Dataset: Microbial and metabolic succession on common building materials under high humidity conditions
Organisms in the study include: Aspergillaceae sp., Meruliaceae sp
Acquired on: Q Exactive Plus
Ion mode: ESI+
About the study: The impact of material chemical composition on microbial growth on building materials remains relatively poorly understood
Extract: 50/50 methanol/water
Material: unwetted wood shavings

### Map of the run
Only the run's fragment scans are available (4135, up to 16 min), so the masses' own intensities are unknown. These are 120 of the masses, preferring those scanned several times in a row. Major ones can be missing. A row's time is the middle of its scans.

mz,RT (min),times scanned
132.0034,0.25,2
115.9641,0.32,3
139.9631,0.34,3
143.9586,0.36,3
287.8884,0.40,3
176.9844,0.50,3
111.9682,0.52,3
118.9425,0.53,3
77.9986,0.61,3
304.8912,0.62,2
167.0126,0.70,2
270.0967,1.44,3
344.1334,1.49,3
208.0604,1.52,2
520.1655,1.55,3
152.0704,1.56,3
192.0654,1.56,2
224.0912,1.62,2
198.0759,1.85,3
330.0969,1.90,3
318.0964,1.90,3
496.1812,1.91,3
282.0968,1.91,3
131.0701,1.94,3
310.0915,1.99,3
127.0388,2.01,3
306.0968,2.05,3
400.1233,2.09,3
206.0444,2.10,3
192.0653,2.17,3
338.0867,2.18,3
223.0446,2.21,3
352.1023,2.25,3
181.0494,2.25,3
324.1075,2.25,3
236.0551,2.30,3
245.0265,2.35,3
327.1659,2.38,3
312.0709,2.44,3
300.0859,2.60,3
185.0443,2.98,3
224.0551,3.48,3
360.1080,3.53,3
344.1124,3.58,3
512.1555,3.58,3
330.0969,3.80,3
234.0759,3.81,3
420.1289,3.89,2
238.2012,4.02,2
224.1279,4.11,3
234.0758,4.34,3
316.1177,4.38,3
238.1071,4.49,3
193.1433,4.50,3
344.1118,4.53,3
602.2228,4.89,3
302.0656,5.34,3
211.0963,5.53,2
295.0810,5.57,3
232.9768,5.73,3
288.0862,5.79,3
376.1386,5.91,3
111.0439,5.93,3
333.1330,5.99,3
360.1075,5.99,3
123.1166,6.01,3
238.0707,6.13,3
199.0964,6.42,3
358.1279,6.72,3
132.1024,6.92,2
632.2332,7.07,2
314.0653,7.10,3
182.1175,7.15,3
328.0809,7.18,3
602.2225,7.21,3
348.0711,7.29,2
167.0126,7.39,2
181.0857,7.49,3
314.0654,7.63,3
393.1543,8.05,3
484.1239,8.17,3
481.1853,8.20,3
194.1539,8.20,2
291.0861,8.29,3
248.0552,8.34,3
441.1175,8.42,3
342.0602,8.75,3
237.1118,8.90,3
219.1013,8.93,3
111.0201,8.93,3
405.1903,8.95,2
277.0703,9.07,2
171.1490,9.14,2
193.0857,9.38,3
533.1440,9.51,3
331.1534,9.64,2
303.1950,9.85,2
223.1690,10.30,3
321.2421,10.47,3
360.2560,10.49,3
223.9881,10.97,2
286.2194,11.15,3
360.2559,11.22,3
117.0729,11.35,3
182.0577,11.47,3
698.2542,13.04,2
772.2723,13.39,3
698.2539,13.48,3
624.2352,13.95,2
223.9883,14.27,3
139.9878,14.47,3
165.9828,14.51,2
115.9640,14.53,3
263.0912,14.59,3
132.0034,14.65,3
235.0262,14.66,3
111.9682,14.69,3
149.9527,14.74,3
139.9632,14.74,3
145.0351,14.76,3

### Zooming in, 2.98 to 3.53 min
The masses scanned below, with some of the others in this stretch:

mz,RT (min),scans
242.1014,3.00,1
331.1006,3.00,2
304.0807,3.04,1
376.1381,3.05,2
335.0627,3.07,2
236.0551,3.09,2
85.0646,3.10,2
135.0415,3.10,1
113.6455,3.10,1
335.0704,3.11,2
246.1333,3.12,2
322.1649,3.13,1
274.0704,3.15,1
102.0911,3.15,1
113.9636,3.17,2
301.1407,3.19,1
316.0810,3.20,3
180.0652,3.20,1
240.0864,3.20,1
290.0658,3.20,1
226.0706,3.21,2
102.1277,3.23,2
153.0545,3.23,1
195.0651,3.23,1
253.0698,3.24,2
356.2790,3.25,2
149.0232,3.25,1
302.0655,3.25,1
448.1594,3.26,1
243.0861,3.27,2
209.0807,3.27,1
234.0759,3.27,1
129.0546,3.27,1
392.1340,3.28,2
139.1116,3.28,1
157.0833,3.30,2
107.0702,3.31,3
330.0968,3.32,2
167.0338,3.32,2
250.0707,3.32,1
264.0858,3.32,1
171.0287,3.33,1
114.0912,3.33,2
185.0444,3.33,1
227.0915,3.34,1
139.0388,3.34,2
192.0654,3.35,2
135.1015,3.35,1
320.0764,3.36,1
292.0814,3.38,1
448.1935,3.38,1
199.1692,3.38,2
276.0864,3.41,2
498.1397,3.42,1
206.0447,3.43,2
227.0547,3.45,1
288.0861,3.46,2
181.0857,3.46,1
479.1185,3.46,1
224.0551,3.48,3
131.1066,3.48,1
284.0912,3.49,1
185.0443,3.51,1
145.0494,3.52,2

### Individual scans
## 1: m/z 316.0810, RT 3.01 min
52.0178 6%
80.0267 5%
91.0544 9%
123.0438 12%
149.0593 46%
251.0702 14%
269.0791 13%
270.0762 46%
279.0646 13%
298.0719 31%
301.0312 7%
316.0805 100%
Tentative composition C16H14NO6+.
Peaks: 52.0178 C3H2N+; 91.0544 C7H7+; 123.0438 C7H7O2+ (C9H7NO4 lost); 149.0593 C9H9O2+ (C7H5NO4 lost); 270.0762 C15H12NO4+ (CH2O2 lost); 298.0719 C16H12NO5+ (H2O lost); 316.0805 precursor

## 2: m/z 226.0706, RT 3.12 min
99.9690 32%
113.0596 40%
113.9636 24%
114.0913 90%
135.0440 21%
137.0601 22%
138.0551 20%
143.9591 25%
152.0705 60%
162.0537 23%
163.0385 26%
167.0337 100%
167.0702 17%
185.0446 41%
Composition C10H12NO5+; not identified further. Class: Carboxylic acids and derivatives.
Peaks: 113.0596 C6H9O2+ (C4H3NO3 lost); 135.0440 C8H7O2+ (C2H5NO3 lost); 137.0601 C8H9O2+ (C2H3NO3 lost); 138.0551 C7H8NO2+ (C3H4O3 lost); 152.0705 C8H10NO2+ (C2H2O3 lost); 163.0385 C9H7O3+ (CH5NO2 lost); 167.0337 C8H7O4+ (C2H5NO lost); 167.0702 C9H11O3+ (CHNO2 lost); 185.0446 C8H9O5+ (C2H3N lost)

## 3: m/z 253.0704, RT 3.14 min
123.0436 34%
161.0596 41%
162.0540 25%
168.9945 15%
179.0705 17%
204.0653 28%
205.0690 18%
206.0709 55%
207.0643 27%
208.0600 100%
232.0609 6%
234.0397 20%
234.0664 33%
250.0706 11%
Likely calcium adduct ion: CaC6H17N2O6+.

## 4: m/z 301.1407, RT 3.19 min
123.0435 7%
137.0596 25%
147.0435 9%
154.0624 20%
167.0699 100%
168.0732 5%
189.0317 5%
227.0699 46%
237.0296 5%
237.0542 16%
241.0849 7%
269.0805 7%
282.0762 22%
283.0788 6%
Tentative composition C16H22NaO4+.
Peaks: 123.0435 C7H7O2+ (C9H15NaO2 lost); 137.0596 C8H9O2+ (C8H13NaO2 lost); 147.0435 C9H7O2+ (C7H15NaO2 lost); 154.0624 C8H10O3+•; 167.0699 C9H11O3+ (C7H11NaO lost)

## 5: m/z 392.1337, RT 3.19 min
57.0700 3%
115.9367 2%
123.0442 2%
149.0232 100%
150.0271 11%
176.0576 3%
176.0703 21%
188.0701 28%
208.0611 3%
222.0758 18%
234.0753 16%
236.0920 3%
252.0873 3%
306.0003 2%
Ranked ion formulas (unconfirmed): C19H22NO8+ 0.87. If C19H22NO8+: assigned ions: 234.0753 C12H12NO4+, 222.0758 C11H12NO4+, 188.0701 C11H10NO2+, 176.0703 C10H10NO2+, 149.0232 C8H5O3+.

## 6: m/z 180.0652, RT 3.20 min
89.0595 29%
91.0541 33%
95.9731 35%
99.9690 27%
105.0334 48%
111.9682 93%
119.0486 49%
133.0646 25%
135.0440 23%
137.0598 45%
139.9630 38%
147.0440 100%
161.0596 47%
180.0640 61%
C9H10NO3+; most likely C9H9NO3 as [M+H]+. No structure assigned.

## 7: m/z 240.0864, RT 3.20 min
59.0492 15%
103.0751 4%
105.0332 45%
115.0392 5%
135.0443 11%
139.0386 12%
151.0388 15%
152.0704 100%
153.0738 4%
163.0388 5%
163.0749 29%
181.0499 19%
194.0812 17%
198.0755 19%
Likely CC(=O)NC(Cc1ccc(O)c(O)c1)C(=O)O or a close isomer (C11H13NO5, [M+H]+).
Peaks: 59.0492 C3H7O+ (C8H7NO4 lost); 103.0751 C5H11O2+ (C6H3NO3 lost); 105.0332 C7H5O+ (C4H9NO4 lost); 115.0392 C5H7O3+ (C6H7NO2 lost); 135.0443 C8H7O2+ (C3H7NO3 lost); 139.0386 C7H7O3+ (C4H7NO2 lost); 151.0388 C8H7O3+ (C3H7NO2 lost); 152.0704 C8H10NO2+ (C3H4O3 lost); 163.0388 C9H7O3+ (C2H7NO2 lost); 163.0749 C10H11O2+ (CH3NO3 lost); 181.0499 C9H9O4+ (C2H5NO lost); 194.0812 C10H12NO3+ (CH2O2 lost); 198.0755 C9H12NO4+ (C2H2O lost)
Structure candidates for C11H13NO5 [M+H]+, most likely first: CC(=O)NC(Cc1ccc(O)c(O)c1)C(=O)O (47%); none of these (53%)

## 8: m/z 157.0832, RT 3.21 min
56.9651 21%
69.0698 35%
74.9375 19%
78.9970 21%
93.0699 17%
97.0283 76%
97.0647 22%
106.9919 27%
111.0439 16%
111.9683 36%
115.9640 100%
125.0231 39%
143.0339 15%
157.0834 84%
Tentative composition C6H14NaO3+. This scan alone may not settle the call. Some main peaks are unassigned, so the spectrum may be mixed.

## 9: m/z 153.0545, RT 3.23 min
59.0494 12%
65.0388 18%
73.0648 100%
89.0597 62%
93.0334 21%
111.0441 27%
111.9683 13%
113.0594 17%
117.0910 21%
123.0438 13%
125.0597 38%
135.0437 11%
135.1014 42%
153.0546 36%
Composition C8H9O3+; not identified further.

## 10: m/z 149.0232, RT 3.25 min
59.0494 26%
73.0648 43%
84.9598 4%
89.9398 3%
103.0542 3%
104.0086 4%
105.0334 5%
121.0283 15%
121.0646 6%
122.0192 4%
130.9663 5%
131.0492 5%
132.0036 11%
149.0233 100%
Tentative composition C8H5O3+. This ion alone may not settle the call.

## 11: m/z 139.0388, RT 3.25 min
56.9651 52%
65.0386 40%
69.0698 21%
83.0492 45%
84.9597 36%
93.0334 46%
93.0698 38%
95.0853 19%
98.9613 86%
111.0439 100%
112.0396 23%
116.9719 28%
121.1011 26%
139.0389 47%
Composition C7H7O3+; not identified further.

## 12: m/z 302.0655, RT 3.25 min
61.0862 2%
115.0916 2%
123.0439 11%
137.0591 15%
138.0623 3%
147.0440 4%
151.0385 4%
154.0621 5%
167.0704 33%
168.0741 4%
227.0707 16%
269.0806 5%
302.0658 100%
Tentative composition C15H12NO6+.

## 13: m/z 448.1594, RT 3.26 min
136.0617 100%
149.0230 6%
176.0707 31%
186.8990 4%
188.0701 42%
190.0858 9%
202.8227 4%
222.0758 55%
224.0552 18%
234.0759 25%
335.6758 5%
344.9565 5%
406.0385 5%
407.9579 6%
Low-mass fragments fit 136.0617 C5H6N5+. Often a marker: 136.0617 (protonated adenine); isomers are possible. Ranked ion formulas (unconfirmed): C21H23N5NaO5+ 0.26.

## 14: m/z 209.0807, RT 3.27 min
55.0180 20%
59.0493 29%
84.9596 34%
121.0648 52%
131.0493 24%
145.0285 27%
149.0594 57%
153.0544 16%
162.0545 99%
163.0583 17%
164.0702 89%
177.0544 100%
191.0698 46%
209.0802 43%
Likely Sinapaldehyde, COc1cc(C=CC=O)cc(OC)c1O or a close isomer (C11H12O4, [M+H]+).
Peaks: 55.0180 C3H3O+ (C8H10O3 lost); 59.0493 C3H7O+ (C8H6O3 lost); 121.0648 C8H9O+ (C3H4O3 lost); 131.0493 C9H7O+ (C2H6O3 lost); 145.0285 C9H5O2+; 149.0594 C9H9O2+ (C2H4O2 lost); 153.0544 C8H9O3+ (C3H4O lost); 177.0544 C10H9O3+ (CH4O lost); 191.0698 C11H11O3+ (H2O lost); 209.0802 precursor
Structure candidates for C11H12O4 [M+H]+, most likely first: Sinapaldehyde, COc1cc(C=CC=O)cc(OC)c1O (50%); none of these (50%)

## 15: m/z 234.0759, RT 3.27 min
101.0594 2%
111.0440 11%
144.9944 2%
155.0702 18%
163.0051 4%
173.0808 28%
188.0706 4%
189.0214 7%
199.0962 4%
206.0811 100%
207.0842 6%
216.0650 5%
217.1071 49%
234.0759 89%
C12H12NO4+; most likely C12H11NO4 as [M+H]+. No structure assigned.
Peaks: 111.0440 C6H7O2+ (C6H5NO2 lost); 188.0706 C11H10NO2+ (CH2O2 lost); 206.0811 C11H12NO3+ (CO lost); 216.0650 C12H10NO3+ (H2O lost); 234.0759 precursor
Structure candidates for C12H11NO4 [M+H]+, most likely first: 4,8-dimethoxyquinoline-2-carboxylic acid, COc1cc(C(=O)O)nc2c(OC)cccc12 (23%); 8-methoxy-5-methyl-4-oxo-1H-quinoline-2-carboxylic acid, COc1ccc(C)c2c(=O)cc(C(=O)O)[nH]c12 (3%); none of these (74%)

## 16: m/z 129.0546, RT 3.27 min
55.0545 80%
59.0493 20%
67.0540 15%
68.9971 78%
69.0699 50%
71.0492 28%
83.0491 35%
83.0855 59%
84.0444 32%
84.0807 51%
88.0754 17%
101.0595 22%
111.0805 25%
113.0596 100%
Precursor loses CO to 101.0595, CH2O2 to 83.0491, C2H2O3 to 55.0545. Low-mass fragments fit 113.0596 C6H9O2+, 101.0595 C5H9O2+, 84.0444 C4H6NO+, 83.0491 C5H7O+, 71.0492 C4H7O+, 69.0699 C5H9+, 67.0540 C5H7+, 59.0493 C3H7O+, 55.0545 C4H7+. Often a marker: 84.0444 (glutamate or glutamine fragment); isomers are possible.

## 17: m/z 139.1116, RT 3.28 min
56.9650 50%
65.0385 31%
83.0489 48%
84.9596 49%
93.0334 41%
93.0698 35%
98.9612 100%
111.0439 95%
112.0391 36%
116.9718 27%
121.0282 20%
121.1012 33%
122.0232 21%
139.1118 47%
Composition C9H15O+; not identified further. Some main peaks are unassigned, so the spectrum may be mixed.

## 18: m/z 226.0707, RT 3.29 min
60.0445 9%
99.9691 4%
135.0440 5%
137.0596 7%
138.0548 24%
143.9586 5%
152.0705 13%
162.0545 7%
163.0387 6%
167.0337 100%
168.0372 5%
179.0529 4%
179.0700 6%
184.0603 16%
Tentatively 2-acetamido-2-(3,4-dihydroxyphenyl)acetic acid, CC(=O)NC(C(=O)O)c1ccc(O)c(O)c1 (C10H11NO5, [M+H]+).
Peaks: 60.0445 C2H6NO+ (C8H6O4 lost); 135.0440 C8H7O2+ (C2H5NO3 lost); 137.0596 C8H9O2+ (C2H3NO3 lost); 138.0548 C7H8NO2+ (C3H4O3 lost); 152.0705 C8H10NO2+ (C2H2O3 lost); 162.0545 C9H8NO2+ (CH2O2 + H2O lost); 163.0387 C9H7O3+ (CH5NO2 lost); 167.0337 C8H7O4+ (C2H5NO lost); 184.0603 C8H10NO4+ (C2H2O lost)
Structure candidates for C10H11NO5 [M+H]+, most likely first: 2-acetamido-2-(3,4-dihydroxyphenyl)acetic acid, CC(=O)NC(C(=O)O)c1ccc(O)c(O)c1 (63%); none of these (37%)

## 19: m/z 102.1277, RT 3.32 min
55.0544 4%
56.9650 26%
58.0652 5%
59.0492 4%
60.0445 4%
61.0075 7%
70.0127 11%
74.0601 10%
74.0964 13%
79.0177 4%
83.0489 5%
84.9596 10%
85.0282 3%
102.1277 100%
Composition C6H16N+; not identified further.

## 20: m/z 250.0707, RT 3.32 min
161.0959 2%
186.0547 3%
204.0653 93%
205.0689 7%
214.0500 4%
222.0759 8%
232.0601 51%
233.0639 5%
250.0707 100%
C12H12NO5+; most likely C12H11NO5 as [M+H]+. No structure assigned.
Peaks: 204.0653 C11H10NO3+ (CH2O2 lost); 214.0500 C12H8NO3+ (2 H2O lost); 222.0759 C11H12NO4+ (CO lost); 232.0601 C12H10NO4+ (H2O lost); 250.0707 precursor

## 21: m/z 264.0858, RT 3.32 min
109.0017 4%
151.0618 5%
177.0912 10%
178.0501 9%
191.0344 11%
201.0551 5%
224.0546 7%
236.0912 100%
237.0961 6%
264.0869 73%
Precursor loses CO to 236.0912. Ranked ion formulas (unconfirmed): C13H14NO5+ 0.89. If right, neutral C13H13NO5, [M+H]+. If C13H14NO5+: peaks explained: 236.0912 C12H14NO4+, 224.0546 C10H10NO5+, 201.0551 C12H9O3+, 191.0344 C10H7O4+, 178.0501 C9H8NO3+, 177.0912 C11H13O2+.

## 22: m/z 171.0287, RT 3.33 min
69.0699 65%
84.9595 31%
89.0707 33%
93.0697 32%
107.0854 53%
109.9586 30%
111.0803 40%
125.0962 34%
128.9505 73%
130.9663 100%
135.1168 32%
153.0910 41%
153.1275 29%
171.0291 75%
C7H7O5+; most likely C7H6O5 as [M+H]+. No structure assigned. Some main peaks are unassigned, so the spectrum may be mixed.

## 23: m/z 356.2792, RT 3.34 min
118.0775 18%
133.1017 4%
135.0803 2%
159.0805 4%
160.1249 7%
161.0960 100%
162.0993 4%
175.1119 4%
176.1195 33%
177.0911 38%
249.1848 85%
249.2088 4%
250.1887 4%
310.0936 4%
Tentatively 1,4-bis(2-tert-butylperoxypropan-2-yl)benzene, CC(C)(C)OOC(C)(C)c1ccc(C(C)(C)OOC(C)(C)C)cc1 (C20H34O4, [M+NH4]+).
Peaks: 118.0775 C9H10+•; 133.1017 C10H13+; 161.0960 C11H13O+; 176.1195 C12H16O+•; 177.0911 C11H13O2+
Structure candidates for C20H34O4 [M+NH4]+, most likely first: 1,4-bis(2-tert-butylperoxypropan-2-yl)benzene, CC(C)(C)OOC(C)(C)c1ccc(C(C)(C)OOC(C)(C)C)cc1 (57%); none of these (43%)

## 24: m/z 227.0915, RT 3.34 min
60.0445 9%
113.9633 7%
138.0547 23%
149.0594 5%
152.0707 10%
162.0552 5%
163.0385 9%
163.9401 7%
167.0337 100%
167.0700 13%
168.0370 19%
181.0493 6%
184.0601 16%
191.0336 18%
Tentative composition C11H15O5+.
Peaks: 149.0594 C9H9O2+ (C2H6O3 lost); 163.0385 C9H7O3+; 167.0337 C8H7O4+ (C3H8O lost); 167.0700 C9H11O3+ (C2H4O2 lost); 181.0493 C9H9O4+ (C2H6O lost)
Structure candidates for C11H14O5 [M+H]+, most likely first: CCOC1CC2OC(=O)C1C=C2C(=O)OC (18%); pyrenocine B, COc1cc(=O)oc(C)c1C(=O)CC(C)O (9%); CCOC(=O)C1=C(C)C(C(=O)OC)=C(O)C1 (4%); none of these (69%)

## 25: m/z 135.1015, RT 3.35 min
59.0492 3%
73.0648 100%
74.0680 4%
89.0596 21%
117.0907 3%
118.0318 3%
Composition C6H15O3+; not identified further.
Peaks: 73.0648 C4H9O+ (C2H6O2 lost); 89.0596 C4H9O2+ (C2H6O lost)

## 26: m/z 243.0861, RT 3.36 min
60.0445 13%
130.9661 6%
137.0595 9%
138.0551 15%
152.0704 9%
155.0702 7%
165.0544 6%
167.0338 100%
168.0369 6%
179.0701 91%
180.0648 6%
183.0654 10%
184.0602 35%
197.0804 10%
C11H15O6+; most likely C11H14O6 as [M+H]+. No structure assigned.
Peaks: 137.0595 C8H9O2+ (C3H6O4 lost); 155.0702 C8H11O3+ (C3H4O3 lost); 165.0544 C9H9O3+ (C2H6O3 lost); 167.0338 C8H7O4+ (C3H8O2 lost); 179.0701 C10H11O3+ (CH2O2 + H2O lost); 183.0654 C9H11O4+ (C2H4O2 lost); 197.0804 C10H13O4+ (CH2O2 lost)

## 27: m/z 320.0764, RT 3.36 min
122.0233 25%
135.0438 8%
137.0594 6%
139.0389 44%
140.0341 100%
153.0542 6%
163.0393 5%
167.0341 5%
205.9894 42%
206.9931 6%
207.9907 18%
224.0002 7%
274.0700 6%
Tentative composition C15H14NO7+.
Peaks: 122.0233 C6H4NO2+ (C9H10O5 lost); 135.0438 C8H7O2+ (C7H7NO5 lost); 137.0594 C8H9O2+ (C7H5NO5 lost); 139.0389 C7H7O3+ (C8H7NO4 lost); 140.0341 C6H6NO3+ (C9H8O4 lost); 153.0542 C8H9O3+ (C7H5NO4 lost); 163.0393 C9H7O3+ (C6H7NO4 lost); 167.0341 C8H7O4+ (C7H7NO3 lost); 274.0700 C14H12NO5+ (CH2O2 lost)

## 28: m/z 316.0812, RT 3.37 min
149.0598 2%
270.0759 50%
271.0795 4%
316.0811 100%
Tentative composition C16H14NO6+.
Peaks: 149.0598 C9H9O2+ (C7H5NO4 lost); 270.0759 C15H12NO4+ (CH2O2 lost); 316.0811 precursor

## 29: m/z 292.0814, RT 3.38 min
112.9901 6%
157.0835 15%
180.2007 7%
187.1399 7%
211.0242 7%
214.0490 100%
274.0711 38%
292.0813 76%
Tentative composition C14H14NO6+.
Peaks: 211.0242 C9H7O6+ (C5H7N lost); 214.0490 C12H8NO3+ (C2H6O3 lost); 274.0711 C14H12NO5+ (H2O lost); 292.0813 precursor

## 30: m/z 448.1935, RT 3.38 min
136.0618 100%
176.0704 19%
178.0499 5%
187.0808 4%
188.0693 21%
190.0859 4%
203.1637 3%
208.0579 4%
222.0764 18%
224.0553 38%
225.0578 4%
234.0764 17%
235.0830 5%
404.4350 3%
Low-mass fragments fit 136.0618 C5H6N5+. Often a marker: 136.0618 (protonated adenine); isomers are possible. Ranked ion formulas (unconfirmed): C19H26N7O6+ 0.23.

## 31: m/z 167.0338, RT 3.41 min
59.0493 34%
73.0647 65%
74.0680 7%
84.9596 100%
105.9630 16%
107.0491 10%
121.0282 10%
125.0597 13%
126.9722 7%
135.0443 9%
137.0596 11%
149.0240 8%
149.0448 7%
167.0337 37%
C8H7O4+; most likely C8H6O4 as [M+H]+. No structure assigned. Some main peaks are unassigned, so the spectrum may be mixed.

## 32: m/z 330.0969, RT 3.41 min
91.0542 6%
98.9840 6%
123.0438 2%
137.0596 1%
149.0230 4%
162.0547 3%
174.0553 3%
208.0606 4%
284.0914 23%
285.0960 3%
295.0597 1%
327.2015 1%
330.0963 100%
C17H16NO6+; most likely C17H15NO6 as [M+H]+. No structure assigned.
Peaks: 91.0542 C7H7+; 123.0438 C7H7O2+; 149.0230 C8H5O3+ (C9H11NO3 lost); 162.0547 C9H8NO2+ (C8H8O4 lost); 174.0553 C10H8NO2+ (C7H8O4 lost); 208.0606 C10H10NO4+ (C7H6O2 lost); 284.0914 C16H14NO4+ (CH2O2 lost); 330.0963 precursor

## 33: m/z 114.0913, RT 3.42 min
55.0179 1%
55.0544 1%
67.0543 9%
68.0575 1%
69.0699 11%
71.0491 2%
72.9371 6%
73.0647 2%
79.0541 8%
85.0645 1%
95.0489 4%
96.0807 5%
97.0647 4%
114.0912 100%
Composition C6H12NO+; not identified further.
Peaks: 55.0179 C3H3O+ (C3H9N lost); 55.0544 C4H7+ (C2H5NO lost); 67.0543 C5H7+ (CH5NO lost); 69.0699 C5H9+ (CH3NO lost); 71.0491 C4H7O+ (C2H5N lost); 73.0647 C4H9O+ (C2H3N lost); 79.0541 C6H7+ (H2O + NH3 lost); 85.0645 C5H9O+ (CH3N lost); 96.0807 C6H10N+ (H2O lost); 97.0647 C6H9O+ (NH3 lost); 114.0912 precursor

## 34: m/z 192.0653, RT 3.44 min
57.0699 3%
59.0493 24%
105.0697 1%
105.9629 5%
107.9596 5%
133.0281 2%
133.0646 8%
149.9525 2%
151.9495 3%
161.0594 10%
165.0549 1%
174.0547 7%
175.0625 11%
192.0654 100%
Tentative composition C10H10NO3+.

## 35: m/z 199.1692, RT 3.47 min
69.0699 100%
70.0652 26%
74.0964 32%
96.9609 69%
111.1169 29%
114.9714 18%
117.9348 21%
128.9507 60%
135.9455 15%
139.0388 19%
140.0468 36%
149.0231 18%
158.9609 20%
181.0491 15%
Low-mass fragments fit 111.1169 C8H15+, 69.0699 C5H9+.

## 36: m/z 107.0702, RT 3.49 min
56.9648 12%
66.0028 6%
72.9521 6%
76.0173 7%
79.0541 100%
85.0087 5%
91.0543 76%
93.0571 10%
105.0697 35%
Composition C4H11O3+; not identified further. Some main peaks are unassigned, so the spectrum may be mixed.

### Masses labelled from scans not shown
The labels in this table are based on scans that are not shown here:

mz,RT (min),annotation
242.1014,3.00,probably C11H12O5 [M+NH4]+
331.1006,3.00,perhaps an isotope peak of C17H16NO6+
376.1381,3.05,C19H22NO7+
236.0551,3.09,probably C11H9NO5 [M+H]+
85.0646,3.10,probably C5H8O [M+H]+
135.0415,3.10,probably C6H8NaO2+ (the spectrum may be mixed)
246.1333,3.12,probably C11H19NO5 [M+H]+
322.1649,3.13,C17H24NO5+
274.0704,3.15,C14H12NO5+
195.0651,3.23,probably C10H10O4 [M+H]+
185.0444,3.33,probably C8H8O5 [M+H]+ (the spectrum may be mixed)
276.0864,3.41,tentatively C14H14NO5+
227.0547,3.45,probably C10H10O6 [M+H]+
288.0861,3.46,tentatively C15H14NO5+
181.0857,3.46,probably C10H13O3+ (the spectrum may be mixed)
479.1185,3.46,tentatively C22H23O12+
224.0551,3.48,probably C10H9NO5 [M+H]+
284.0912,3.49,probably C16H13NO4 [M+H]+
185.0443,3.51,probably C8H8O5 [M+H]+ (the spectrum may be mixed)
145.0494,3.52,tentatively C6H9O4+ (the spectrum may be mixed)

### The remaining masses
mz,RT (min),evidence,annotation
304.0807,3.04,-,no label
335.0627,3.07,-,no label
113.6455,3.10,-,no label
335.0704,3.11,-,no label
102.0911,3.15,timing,probably [M+NH4]+ of the molecule that gives 85.0646 (C5H8O)
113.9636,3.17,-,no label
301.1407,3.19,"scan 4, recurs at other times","tentatively C16H22NaO4+ (perhaps background, or a peak's tail)"
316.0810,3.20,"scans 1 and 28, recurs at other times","tentatively C16H14NO6+ (perhaps background, or a peak's tail)"
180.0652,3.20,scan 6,probably C9H9NO3 [M+H]+
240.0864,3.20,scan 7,"likely CC(=O)NC(Cc1ccc(O)c(O)c1)C(=O)O or an isomer, C11H13NO5 [M+H]+"
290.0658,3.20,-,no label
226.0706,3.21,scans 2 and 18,"tentatively 2-acetamido-2-(3,4-dihydroxyphenyl)acetic acid, C10H11NO5 [M+H]+"
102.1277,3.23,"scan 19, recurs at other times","probably C6H16N+ (perhaps background, or a peak's tail)"
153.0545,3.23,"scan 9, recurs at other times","probably C8H9O3+ (perhaps background, or a peak's tail)"
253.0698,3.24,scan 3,probably a calcium adduct ion
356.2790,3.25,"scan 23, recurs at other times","tentatively 1,4-bis(2-tert-butylperoxypropan-2-yl)benzene, C20H34O4 [M+NH4]+, usually a lab contaminant (perhaps background, or a peak's tail)"
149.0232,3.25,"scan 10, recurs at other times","tentatively C8H5O3+ (perhaps background, or a peak's tail)"
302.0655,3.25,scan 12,tentatively C15H12NO6+
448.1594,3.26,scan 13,no label
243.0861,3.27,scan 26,probably C11H14O6 [M+H]+
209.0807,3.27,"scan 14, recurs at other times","likely Sinapaldehyde or an isomer, C11H12O4 [M+H]+ (perhaps background, or a peak's tail)"
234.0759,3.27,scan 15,probably C12H11NO4 [M+H]+
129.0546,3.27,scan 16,no label
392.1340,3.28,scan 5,no label
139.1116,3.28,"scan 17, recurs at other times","probably C9H15O+ (the spectrum may be mixed) (perhaps background, or a peak's tail)"
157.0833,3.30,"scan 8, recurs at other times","tentatively C6H14NaO3+ (the spectrum may be mixed) (perhaps background, or a peak's tail)"
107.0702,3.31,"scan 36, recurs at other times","probably C4H11O3+ (the spectrum may be mixed) (perhaps background, or a peak's tail)"
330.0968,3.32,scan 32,probably C17H15NO6 [M+H]+
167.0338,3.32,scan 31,probably C8H6O4 [M+H]+ (the spectrum may be mixed)
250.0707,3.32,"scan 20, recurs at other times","probably C12H11NO5 [M+H]+ (perhaps background, or a peak's tail)"
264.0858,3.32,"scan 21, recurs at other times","no label (perhaps background, or a peak's tail)"
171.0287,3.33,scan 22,probably C7H6O5 [M+H]+ (the spectrum may be mixed)
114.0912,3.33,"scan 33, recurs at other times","C6H12NO+ (perhaps background, or a peak's tail)"
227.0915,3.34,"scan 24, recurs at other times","tentatively C11H15O5+ (perhaps background, or a peak's tail)"
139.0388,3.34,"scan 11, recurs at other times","probably C7H7O3+ (perhaps background, or a peak's tail)"
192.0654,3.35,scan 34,tentatively C10H10NO3+
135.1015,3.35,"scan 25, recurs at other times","C6H15O3+ (perhaps background, or a peak's tail)"
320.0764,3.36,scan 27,tentatively C15H14NO7+
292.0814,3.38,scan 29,tentatively C14H14NO6+
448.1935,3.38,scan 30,no label
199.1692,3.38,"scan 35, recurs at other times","no label (perhaps background, or a peak's tail)"
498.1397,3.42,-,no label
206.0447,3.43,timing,probably [M+H-H2O]+ of the molecule that gives 224.0551 (C10H9NO5)
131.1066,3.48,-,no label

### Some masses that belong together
- At 3.10 min, 2 masses probably come from one molecule, C5H8O: 85.0646 [M+H]+ and 102.0911 [M+NH4]+.
- At 3.48 min, 2 masses probably come from one molecule, C10H9NO5: 224.0551 [M+H]+ and 206.0447 [M+H-H2O]+.